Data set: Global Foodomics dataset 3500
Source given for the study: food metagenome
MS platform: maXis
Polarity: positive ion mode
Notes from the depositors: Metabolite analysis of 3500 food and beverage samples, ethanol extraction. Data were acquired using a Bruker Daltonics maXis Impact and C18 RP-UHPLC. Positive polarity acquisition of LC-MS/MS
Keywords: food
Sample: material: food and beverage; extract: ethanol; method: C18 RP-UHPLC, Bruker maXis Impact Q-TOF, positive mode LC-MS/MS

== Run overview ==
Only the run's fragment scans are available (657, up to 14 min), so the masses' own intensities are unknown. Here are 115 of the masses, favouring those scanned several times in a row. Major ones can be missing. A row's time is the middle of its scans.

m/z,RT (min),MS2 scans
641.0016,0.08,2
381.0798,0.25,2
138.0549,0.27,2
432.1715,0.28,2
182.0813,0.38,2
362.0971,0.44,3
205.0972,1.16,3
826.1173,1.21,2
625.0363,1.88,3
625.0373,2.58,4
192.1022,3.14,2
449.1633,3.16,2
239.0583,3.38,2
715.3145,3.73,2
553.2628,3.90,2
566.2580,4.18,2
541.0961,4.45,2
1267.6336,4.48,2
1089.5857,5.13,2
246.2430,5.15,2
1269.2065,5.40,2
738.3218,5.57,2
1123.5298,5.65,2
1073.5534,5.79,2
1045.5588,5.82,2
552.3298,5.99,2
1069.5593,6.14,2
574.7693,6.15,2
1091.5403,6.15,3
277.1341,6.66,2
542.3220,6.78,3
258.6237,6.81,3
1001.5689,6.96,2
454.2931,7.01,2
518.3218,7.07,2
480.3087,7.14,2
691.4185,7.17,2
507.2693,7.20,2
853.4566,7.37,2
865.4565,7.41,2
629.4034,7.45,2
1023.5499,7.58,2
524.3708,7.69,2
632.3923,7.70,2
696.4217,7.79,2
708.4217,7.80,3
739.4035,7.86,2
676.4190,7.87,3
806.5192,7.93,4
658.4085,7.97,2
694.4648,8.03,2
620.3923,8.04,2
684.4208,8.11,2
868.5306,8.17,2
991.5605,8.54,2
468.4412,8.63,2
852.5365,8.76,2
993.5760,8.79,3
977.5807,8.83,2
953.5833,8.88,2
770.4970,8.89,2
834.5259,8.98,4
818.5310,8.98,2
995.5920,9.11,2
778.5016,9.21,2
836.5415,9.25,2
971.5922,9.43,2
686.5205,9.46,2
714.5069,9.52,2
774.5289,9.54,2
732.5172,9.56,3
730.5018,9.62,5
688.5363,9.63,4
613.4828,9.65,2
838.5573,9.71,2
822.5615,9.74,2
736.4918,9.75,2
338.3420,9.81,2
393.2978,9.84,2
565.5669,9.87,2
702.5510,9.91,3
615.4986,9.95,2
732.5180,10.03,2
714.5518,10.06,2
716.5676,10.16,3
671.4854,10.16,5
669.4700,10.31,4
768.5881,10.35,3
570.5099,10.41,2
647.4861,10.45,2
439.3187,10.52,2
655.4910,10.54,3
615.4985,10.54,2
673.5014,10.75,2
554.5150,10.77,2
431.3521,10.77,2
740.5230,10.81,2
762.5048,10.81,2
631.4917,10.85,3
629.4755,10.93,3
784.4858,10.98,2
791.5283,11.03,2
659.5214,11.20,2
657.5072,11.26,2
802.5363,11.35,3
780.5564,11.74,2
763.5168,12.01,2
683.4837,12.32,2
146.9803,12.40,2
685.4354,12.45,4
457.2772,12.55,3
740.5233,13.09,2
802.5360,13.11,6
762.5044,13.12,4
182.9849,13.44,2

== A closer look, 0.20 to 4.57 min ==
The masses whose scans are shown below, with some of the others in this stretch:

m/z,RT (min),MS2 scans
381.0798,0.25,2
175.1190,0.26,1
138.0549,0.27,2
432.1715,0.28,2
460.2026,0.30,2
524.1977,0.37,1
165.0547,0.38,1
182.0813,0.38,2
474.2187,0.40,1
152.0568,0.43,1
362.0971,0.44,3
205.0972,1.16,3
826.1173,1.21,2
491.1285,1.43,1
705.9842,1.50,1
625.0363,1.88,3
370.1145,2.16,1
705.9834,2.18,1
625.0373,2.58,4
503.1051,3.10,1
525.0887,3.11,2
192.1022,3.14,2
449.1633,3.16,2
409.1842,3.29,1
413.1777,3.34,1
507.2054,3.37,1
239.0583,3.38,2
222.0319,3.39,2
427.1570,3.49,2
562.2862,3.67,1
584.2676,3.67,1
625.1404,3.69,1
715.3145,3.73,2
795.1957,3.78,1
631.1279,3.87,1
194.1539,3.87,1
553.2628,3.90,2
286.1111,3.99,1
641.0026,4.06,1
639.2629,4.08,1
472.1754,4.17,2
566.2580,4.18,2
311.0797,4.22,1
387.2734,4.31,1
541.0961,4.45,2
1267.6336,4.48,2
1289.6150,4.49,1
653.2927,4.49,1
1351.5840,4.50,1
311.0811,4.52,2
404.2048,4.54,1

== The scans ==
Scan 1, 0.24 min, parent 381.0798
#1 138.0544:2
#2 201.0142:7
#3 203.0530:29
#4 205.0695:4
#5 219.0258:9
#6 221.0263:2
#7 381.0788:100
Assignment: Ion C15H18NaO10+, likely [M+Na]+ of C15H18O10; structure open. This scan alone may not settle the call.
Peaks: 203.0530 C6H12NaO6+; 219.0258 C9H8NaO5+; 221.0263 C5H10NaO8+; 381.0788 C15H18NaO10+ (precursor)

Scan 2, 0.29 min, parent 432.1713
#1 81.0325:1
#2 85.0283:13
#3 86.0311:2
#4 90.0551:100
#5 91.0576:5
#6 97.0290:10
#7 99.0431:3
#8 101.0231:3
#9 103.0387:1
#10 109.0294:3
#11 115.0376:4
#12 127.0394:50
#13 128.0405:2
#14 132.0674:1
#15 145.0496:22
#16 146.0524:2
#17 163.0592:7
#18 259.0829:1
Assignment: Tentative composition C15H30NO13+.
Peaks: 85.0283 C4H5O2+; 97.0290 C5H5O2+; 127.0394 C6H7O3+; 145.0496 C6H9O4+; 163.0592 C6H11O5+

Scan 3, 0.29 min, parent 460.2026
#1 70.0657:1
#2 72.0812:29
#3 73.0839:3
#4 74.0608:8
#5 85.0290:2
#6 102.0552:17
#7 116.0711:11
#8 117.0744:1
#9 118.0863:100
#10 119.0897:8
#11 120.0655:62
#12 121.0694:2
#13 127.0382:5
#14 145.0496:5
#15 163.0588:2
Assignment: Ranked ion formulas (unconfirmed): C17H34NO13+ 0.87. If C17H34NO13+: assigned ions: 145.0496 C6H9O4+, 127.0382 C6H7O3+.

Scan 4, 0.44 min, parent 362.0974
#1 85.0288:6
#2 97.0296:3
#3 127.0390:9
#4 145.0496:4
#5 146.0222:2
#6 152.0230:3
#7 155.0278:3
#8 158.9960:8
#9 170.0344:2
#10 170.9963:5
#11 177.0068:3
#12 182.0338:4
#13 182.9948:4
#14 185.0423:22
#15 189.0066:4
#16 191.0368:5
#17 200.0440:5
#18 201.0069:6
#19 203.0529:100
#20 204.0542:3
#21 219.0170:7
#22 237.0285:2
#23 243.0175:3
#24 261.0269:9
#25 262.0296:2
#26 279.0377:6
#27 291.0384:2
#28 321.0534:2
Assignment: Low-mass fragments fit 127.0390 C6H7O3+, 85.0288 C4H5O2+.

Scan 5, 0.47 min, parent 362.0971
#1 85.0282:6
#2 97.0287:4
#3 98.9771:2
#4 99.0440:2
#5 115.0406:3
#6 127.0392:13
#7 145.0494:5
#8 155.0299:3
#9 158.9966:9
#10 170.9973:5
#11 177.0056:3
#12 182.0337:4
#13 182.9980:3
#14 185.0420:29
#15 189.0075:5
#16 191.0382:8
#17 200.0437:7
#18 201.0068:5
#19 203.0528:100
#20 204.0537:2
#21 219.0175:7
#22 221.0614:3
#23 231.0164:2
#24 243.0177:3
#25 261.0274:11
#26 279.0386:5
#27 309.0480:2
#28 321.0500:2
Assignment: Low-mass fragments fit 127.0392 C6H7O3+, 85.0282 C4H5O2+.

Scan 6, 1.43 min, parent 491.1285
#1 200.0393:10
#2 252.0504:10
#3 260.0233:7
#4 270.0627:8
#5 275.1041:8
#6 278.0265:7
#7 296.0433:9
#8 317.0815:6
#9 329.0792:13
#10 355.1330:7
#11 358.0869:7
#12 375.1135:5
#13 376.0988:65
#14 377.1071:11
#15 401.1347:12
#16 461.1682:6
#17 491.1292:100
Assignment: No annotation.

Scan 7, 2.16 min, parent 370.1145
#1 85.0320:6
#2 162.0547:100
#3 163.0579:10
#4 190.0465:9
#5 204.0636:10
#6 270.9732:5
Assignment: Tentative composition C16H20NO9+.
Peaks: 162.0547 C9H8NO2+

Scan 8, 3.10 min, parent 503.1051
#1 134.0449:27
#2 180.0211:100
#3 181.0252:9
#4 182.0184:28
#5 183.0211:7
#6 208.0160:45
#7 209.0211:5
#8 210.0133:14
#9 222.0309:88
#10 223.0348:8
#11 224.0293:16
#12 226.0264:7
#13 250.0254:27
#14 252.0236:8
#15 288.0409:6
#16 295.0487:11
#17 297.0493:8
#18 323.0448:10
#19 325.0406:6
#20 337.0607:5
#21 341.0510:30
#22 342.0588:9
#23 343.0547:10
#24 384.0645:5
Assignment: Tentative composition C20H24ClN2O11+.
Peaks: 134.0449 C4H8NO4+; 180.0211 C9H7ClNO+; 208.0160 C10H7ClNO2+; 222.0309 C11H9ClNO2+; 226.0264 C10H9ClNO3+; 295.0487 C13H12ClN2O4+; 297.0493 C9H14ClN2O7+; 341.0510 C14H13O10+; 342.0588 C11H17ClNO9+; 343.0547 C10H16ClN2O9+

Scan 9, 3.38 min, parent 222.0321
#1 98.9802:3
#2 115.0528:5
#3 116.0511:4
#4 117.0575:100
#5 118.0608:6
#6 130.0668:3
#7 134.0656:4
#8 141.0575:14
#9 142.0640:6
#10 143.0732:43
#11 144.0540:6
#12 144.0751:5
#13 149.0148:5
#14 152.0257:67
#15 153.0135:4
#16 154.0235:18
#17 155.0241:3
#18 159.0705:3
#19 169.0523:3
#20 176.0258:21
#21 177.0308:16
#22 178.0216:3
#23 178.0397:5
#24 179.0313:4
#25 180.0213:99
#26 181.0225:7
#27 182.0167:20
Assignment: Ion C11H9ClNO2+, likely [M+H]+ of C11H8ClNO2; structure open. Class: Indoles and derivatives.
Peaks: 117.0575 C8H7N+•; 141.0575 C10H7N+•; 143.0732 C10H9N+•; 149.0148 C9H6Cl+ loss of C2H3NO2; 152.0257 C8H7ClN+ loss of C3H2O2; 176.0258 C10H7ClN+ loss of CH2O2; 180.0213 C9H7ClNO+ loss of C2H2O

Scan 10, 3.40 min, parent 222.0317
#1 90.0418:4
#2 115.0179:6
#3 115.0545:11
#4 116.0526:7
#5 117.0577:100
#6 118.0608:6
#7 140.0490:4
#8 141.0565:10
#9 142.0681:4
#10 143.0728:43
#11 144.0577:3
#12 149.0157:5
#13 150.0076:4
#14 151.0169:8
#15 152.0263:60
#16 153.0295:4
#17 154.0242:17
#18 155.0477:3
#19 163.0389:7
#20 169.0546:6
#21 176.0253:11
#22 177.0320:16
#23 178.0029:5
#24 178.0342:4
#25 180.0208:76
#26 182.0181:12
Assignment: Ion C11H9ClNO2+, likely [M+H]+ of C11H8ClNO2; structure open. Class: Indoles and derivatives.
Peaks: 115.0545 C9H7+; 117.0577 C8H7N+•; 143.0728 C10H9N+•; 149.0157 C9H6Cl+ loss of C2H3NO2; 152.0263 C8H7ClN+ loss of C3H2O2; 176.0253 C10H7ClN+ loss of CH2O2; 180.0208 C9H7ClNO+ loss of C2H2O

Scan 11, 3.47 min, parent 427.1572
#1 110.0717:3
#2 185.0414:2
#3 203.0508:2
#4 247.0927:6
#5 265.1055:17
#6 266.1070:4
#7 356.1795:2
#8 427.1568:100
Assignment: Tentative composition C18H28NaO10+.
Peaks: 185.0414 C6H10NaO5+; 265.1055 C12H18NaO5+; 427.1568 C18H28NaO10+ (precursor)

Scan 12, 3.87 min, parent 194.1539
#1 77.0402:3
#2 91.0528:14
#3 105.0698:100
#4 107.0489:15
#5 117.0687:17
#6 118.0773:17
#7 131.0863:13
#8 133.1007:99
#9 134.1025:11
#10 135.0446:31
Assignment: Ion formula C12H20NO+; adduct and structure open. Class: Prenol lipids.
Peaks: 105.0698 C8H9+ loss of C4H11NO; 107.0489 C7H7O+ loss of C5H13N; 118.0773 C9H10+•; 131.0863 C10H11+; 133.1007 C10H13+ loss of C2H7NO

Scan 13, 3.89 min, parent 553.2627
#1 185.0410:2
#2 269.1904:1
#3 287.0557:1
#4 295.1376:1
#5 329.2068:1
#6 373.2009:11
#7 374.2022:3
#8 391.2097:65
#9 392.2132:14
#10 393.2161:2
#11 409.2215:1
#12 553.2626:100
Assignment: Ion C26H42NaO11+, likely [M+Na]+ of C26H42O11; structure open.
Peaks: 391.2097 C20H32NaO6+; 553.2626 C26H42NaO11+ (precursor)

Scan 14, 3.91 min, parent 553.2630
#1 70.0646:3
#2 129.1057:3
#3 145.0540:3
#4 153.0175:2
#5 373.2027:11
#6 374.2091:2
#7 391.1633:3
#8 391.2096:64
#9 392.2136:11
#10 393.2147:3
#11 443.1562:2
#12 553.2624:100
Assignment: Tentative composition C27H38N4NaO7+. This ion alone may not settle the call.
Peaks: 70.0646 C4H8N+; 391.1633 C21H24N2NaO4+; 553.2624 C27H38N4NaO7+ (precursor)

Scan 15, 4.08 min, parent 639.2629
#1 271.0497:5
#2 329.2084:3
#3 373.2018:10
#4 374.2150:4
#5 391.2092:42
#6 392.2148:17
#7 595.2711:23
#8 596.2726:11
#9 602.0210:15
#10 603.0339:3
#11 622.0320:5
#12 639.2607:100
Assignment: Ion C29H44NaO14+, likely [M+Na]+ of C29H44O14; structure open.
Peaks: 329.2084 C19H30NaO3+; 373.2018 C22H29O5+; 391.2092 C20H32NaO6+; 595.2711 C28H44NaO12+ loss of CO2; 639.2607 C29H44NaO14+ (precursor)

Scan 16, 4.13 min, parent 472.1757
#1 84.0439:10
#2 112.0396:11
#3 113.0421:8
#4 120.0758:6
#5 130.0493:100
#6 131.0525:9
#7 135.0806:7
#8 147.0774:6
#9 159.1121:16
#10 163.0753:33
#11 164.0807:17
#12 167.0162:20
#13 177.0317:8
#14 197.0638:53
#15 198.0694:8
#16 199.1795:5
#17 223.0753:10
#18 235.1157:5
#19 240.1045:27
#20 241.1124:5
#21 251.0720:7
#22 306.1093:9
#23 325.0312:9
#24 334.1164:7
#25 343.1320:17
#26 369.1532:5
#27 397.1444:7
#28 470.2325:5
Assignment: [M+H]+ of C20H29N3O8S; a weak lead is CC(C)(C)c1cc(O)c(SCC(NC(=O)CCC(N)C(=O)O)C(=O)NCC(=O)O)cc1O or something close to it. Class: Carboxylic acids and derivatives.
Peaks: 84.0439 C4H6NO+; 112.0396 C5H6NO2+; 113.0421 C6H9S+; 120.0758 C3H10N3O2+; 130.0493 C5H8NO3+; 135.0806 C9H11O+; 147.0774 C5H11N2O3+; 159.1121 C7H15N2O2+; 163.0753 C10H11O2+; 167.0162 C8H7O2S+; 197.0638 C10H13O2S+; 235.1157 C14H19OS+; 240.1045 C12H18NO2S+; 306.1093 C14H16N3O5+; 343.1320 C15H23N2O5S+
Structure candidates for C20H29N3O8S [M+H]+, most likely first: CC(C)(C)c1cc(O)c(SCC(NC(=O)CCC(N)C(=O)O)C(=O)NCC(=O)O)cc1O: 0.12; not listed: 0.88

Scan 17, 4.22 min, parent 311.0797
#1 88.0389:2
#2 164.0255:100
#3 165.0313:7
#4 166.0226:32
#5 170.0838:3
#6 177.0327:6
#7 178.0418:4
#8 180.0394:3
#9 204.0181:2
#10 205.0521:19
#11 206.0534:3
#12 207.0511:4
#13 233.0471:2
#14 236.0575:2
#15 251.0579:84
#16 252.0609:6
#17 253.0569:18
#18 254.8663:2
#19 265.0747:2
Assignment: Tentative composition C14H16ClN2O4+.
Peaks: 164.0255 C9H7ClN+; 178.0418 C10H9ClN+; 205.0521 C11H10ClN2+; 251.0579 C12H12ClN2O2+ loss of C2H4O2

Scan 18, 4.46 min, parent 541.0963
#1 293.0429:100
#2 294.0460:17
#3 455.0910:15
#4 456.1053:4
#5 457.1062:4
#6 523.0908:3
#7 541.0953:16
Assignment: Likely O=C(O)CC(=O)OCC1OC(Oc2cc(O)c3c(=O)cc(-c4ccc(O)cc4)oc3c2)C(O)C(O)C1O or a close isomer (C24H22O13, [M+Na]+).
Peaks: 293.0429 C15H10NaO5+; 541.0953 C24H22NaO13+ (precursor)
Structure candidates for C24H22O13 [M+Na]+, most likely first: O=C(O)CC(=O)OCC1OC(Oc2cc(O)c3c(=O)cc(-c4ccc(O)cc4)oc3c2)C(O)C(O)C1O: 0.26; Malonylgenistin, O=C(O)CC(=O)OCC1OC(Oc2cc(O)c3c(=O)c(-c4ccc(O)cc4)coc3c2)C(O)C(O)C1O: 0.05; not listed: 0.69

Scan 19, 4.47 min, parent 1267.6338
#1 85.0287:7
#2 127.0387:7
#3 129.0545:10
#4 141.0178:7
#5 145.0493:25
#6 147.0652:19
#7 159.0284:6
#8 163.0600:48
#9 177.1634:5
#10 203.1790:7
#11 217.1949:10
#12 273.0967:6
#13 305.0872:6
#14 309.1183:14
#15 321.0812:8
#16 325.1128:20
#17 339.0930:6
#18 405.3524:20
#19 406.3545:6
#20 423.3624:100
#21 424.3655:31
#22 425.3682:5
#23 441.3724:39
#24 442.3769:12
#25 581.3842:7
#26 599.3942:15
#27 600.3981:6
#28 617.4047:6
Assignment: [M+H]+ of C60H98O28; a weak lead is CC1OC(OC2C(OC3C(OC4CCC5(C)C(CCC6(C)C5CC=C5C7CC(C)(C)CC(OC8OC(CO)C(O)C(O)C8OC8OC(CO)C(O)C(O)C8O)C7(C)CCC56C)C4(C)CO)OC(C(=O)O)C(O)C3O)OC(CO)C(O)C2O)C(O)C(O)C1O or something close to it.
Peaks: 85.0287 C4H5O2+; 127.0387 C6H7O3+; 129.0545 C6H9O3+; 141.0178 C6H5O4+; 145.0493 C6H9O4+; 147.0652 C6H11O4+; 159.0284 C6H7O5+; 163.0600 C6H11O5+; 177.1634 C13H21+; 203.1790 C15H23+; 217.1949 C16H25+; 273.0967 C12H17O7+; 305.0872 C12H17O9+; 309.1183 C12H21O9+; 321.0812 C12H17O10+; 325.1128 C12H21O10+; 339.0930 C12H19O11+; 405.3524 C30H45+; 423.3624 C30H47O+; 441.3724 C30H49O2+

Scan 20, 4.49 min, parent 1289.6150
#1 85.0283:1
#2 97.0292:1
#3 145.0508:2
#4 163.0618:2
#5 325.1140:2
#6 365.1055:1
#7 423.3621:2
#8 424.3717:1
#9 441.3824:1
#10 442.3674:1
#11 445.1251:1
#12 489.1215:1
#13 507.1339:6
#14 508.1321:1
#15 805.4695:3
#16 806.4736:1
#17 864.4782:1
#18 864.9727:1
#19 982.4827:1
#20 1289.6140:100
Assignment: Appears at about the same time as scan 19, and together they fit one molecule, C60H98O28, as [M+H]+ there and [M+Na]+ here. The ion is then C60H98NaO28+.
Peaks: 85.0283 C4H5O2+; 97.0292 C5H5O2+; 325.1140 C12H21O10+; 365.1055 C12H22NaO11+; 423.3621 C30H47O+; 489.1215 C18H26NaO14+; 508.1321 C34H20O5+•; 805.4695 C42H70NaO13+; 1289.6140 C60H98NaO28+ (precursor)
Structure candidates for C60H98O28 [M+Na]+, most likely first: CC1OC(OC2C(OC3C(OC4CCC5(C)C(CCC6(C)C5CC=C5C7CC(C)(C)CC(OC8OC(CO)C(O)C(O)C8OC8OC(CO)C(O)C(O)C8O)C7(C)CCC56C)C4(C)CO)OC(C(=O)O)C(O)C3O)OC(CO)C(O)C2O)C(O)C(O)C1O: 0.13; CC1OC(OC2C(CO)OC(OCC3OC(OC(=O)C45CCC(C)(C)CC4C4=CCC6C7(C)CCC(OC8OC(CO)C(O)C(O)C8OC8OC(CO)C(O)C(O)C8O)C(C)(CO)C7CCC6(C)C4(C)CC5)C(O)C(O)C3O)C(O)C2O)C(O)C(O)C1O: 0.09; Congmunoside X, CC1(C)CCC2(C(=O)OC3OC(CO)C(O)C(O)C3O)CCC3(C)C(=CCC4C5(C)CCC(OC6OC(CO)C(O)C(OC7OC(CO)C(O)C(OC8OC(CO)C(O)C(O)C8O)C7O)C6OC6OC(CO)C(O)C(O)C6O)C(C)(C)C5CCC43C)C2C1: 0.08; not listed: 0.70

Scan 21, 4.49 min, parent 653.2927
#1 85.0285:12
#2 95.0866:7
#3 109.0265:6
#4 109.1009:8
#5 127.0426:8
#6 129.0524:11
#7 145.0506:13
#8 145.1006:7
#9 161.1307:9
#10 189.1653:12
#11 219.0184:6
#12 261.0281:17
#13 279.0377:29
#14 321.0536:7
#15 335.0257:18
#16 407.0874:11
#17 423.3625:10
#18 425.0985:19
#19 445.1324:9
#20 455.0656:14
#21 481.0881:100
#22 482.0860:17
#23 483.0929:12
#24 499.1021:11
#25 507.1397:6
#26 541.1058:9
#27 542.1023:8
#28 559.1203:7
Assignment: Low-mass fragments fit 145.1006 C11H13+, 145.0506 C7H5N4+, 109.1009 C8H13+, 85.0285 C4H5O2+.

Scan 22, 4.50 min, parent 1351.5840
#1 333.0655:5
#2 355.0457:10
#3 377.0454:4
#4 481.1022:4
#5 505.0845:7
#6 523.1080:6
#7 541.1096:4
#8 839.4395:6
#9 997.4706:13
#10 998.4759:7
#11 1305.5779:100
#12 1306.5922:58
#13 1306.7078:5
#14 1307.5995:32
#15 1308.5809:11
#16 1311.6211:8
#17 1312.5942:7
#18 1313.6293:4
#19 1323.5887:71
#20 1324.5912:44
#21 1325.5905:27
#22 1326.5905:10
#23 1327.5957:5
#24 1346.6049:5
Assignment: Mass differences fit CO to 1323.5887, HNCO to 1308.5809, CH2O2 to 1305.5779.

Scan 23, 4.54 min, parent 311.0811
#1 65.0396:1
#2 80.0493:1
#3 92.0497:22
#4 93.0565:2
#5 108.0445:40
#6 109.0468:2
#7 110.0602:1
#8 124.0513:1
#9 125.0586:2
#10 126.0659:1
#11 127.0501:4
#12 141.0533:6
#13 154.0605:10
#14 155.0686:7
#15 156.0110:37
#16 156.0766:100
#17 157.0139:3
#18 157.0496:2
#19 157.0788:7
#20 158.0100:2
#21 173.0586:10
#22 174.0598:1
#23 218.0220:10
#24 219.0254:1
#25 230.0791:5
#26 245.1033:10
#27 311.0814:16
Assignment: Likely Sulfadimethoxine, COc1cc(NS(=O)(=O)c2ccc(N)cc2)nc(OC)n1 (C12H14N4O4S, [M+H]+). Class: Benzene and substituted derivatives.
Peaks: 92.0497 C6H6N+; 108.0445 C6H6NO+; 154.0605 C6H8N3O2+; 156.0110 C6H6NO2S+; 156.0766 C6H10N3O2+; 245.1033 C12H13N4O2+ loss of H2O2S; 311.0814 C12H15N4O4S+ (precursor)
Structure candidates for C12H14N4O4S [M+H]+, most likely first: Sulfadimethoxine, COc1cc(NS(=O)(=O)c2ccc(N)cc2)nc(OC)n1: 0.79; sulphamoprine, COc1cc(OC)nc(NS(=O)(=O)c2ccc(N)cc2)n1: 0.09; Sulfadoxine, COc1ncnc(NS(=O)(=O)c2ccc(N)cc2)c1OC: 0.05; not listed: 0.07

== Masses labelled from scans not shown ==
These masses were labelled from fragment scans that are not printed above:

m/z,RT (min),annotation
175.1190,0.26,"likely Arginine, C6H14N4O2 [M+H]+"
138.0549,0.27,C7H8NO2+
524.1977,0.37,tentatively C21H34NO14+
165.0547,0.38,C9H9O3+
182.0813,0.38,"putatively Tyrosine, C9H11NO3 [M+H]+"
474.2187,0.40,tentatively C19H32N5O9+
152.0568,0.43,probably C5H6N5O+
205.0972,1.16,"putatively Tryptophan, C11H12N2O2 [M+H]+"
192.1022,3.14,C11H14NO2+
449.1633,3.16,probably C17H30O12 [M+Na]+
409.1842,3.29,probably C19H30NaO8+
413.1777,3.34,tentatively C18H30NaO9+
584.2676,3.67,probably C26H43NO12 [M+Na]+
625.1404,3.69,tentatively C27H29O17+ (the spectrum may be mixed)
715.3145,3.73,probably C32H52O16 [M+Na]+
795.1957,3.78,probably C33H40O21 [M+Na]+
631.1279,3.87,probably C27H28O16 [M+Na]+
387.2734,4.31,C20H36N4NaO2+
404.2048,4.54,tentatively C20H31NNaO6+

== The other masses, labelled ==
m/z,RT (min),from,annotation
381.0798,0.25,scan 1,probably C15H18O10 [M+Na]+
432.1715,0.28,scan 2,tentatively C15H30NO13+
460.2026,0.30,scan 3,unknown
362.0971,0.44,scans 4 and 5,unknown
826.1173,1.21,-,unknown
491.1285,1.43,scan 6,unknown
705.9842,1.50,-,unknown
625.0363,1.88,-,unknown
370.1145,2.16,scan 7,tentatively C16H20NO9+
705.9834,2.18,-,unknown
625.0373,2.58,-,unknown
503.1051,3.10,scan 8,tentatively C20H24ClN2O11+
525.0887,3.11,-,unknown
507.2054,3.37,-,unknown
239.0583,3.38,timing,probably [M+NH4]+ of the molecule that gives 222.0319 (C11H8ClNO2)
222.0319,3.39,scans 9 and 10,probably C11H8ClNO2 [M+H]+
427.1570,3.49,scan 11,tentatively C18H28NaO10+
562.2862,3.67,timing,probably [M+H]+ of the molecule that gives 584.2676 (C26H43NO12)
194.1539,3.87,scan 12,C12H20NO+
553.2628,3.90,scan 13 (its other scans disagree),probably C26H42O11 [M+Na]+
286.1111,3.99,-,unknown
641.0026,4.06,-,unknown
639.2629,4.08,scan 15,probably C29H44O14 [M+Na]+
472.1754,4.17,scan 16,"tentatively CC(C)(C)c1cc(O)c(SCC(NC(=O)CCC(N)C(=O)O)C(=O)NCC(=O)O)cc1O or an isomer, C20H29N3O8S [M+H]+"
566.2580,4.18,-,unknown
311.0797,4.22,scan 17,tentatively C14H16ClN2O4+
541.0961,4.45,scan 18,"likely O=C(O)CC(=O)OCC1OC(Oc2cc(O)c3c(=O)cc(-c4ccc(O)cc4)oc3c2)C(O)C(O)C1O or an isomer, C24H22O13 [M+Na]+"
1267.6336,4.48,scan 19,"tentatively CC1OC(OC2C(OC3C(OC4CCC5(C)C(CCC6(C)C5CC=C5C7CC(C)(C)CC(OC8OC(CO)C(O)C(O)C8OC8OC(CO)C(O)C(O)C8O)C7(C)CCC56C)C4(C)CO)OC(C(=O)O)C(O)C3O)OC(CO)C(O)C2O)C(O)C(O)C1O or an isomer, C60H98O28 [M+H]+"
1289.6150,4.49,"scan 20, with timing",probably [M+Na]+ of the molecule that gives 1267.6336 (C60H98O28)
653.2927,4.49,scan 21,unknown
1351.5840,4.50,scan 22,unknown
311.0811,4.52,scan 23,"likely Sulfadimethoxine, C12H14N4O4S [M+H]+, often an added standard"

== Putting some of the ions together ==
- At 3.39 min, 2 masses probably come from one molecule, C11H8ClNO2: 222.0319 [M+H]+ and 239.0583 [M+NH4]+.
- At 3.67 min, 2 masses probably come from one molecule, C26H43NO12: 584.2676 [M+Na]+ and 562.2862 [M+H]+.
- At 4.48 min, 2 masses probably come from one molecule, tentatively CC1OC(OC2C(OC3C(OC4CCC5(C)C(CCC6(C)C5CC=C5C7CC(C)(C)CC(OC8OC(CO)C(O)C(O)C8OC8OC(CO)C(O)C(O)C8O)C7(C)CCC56C)C4(C)CO)OC(C(=O)O)C(O)C3O)OC(CO)C(O)C2O)C(O)C(O)C1O or an isomer (C60H98O28): 1267.6336 [M+H]+ and 1289.6150 [M+Na]+.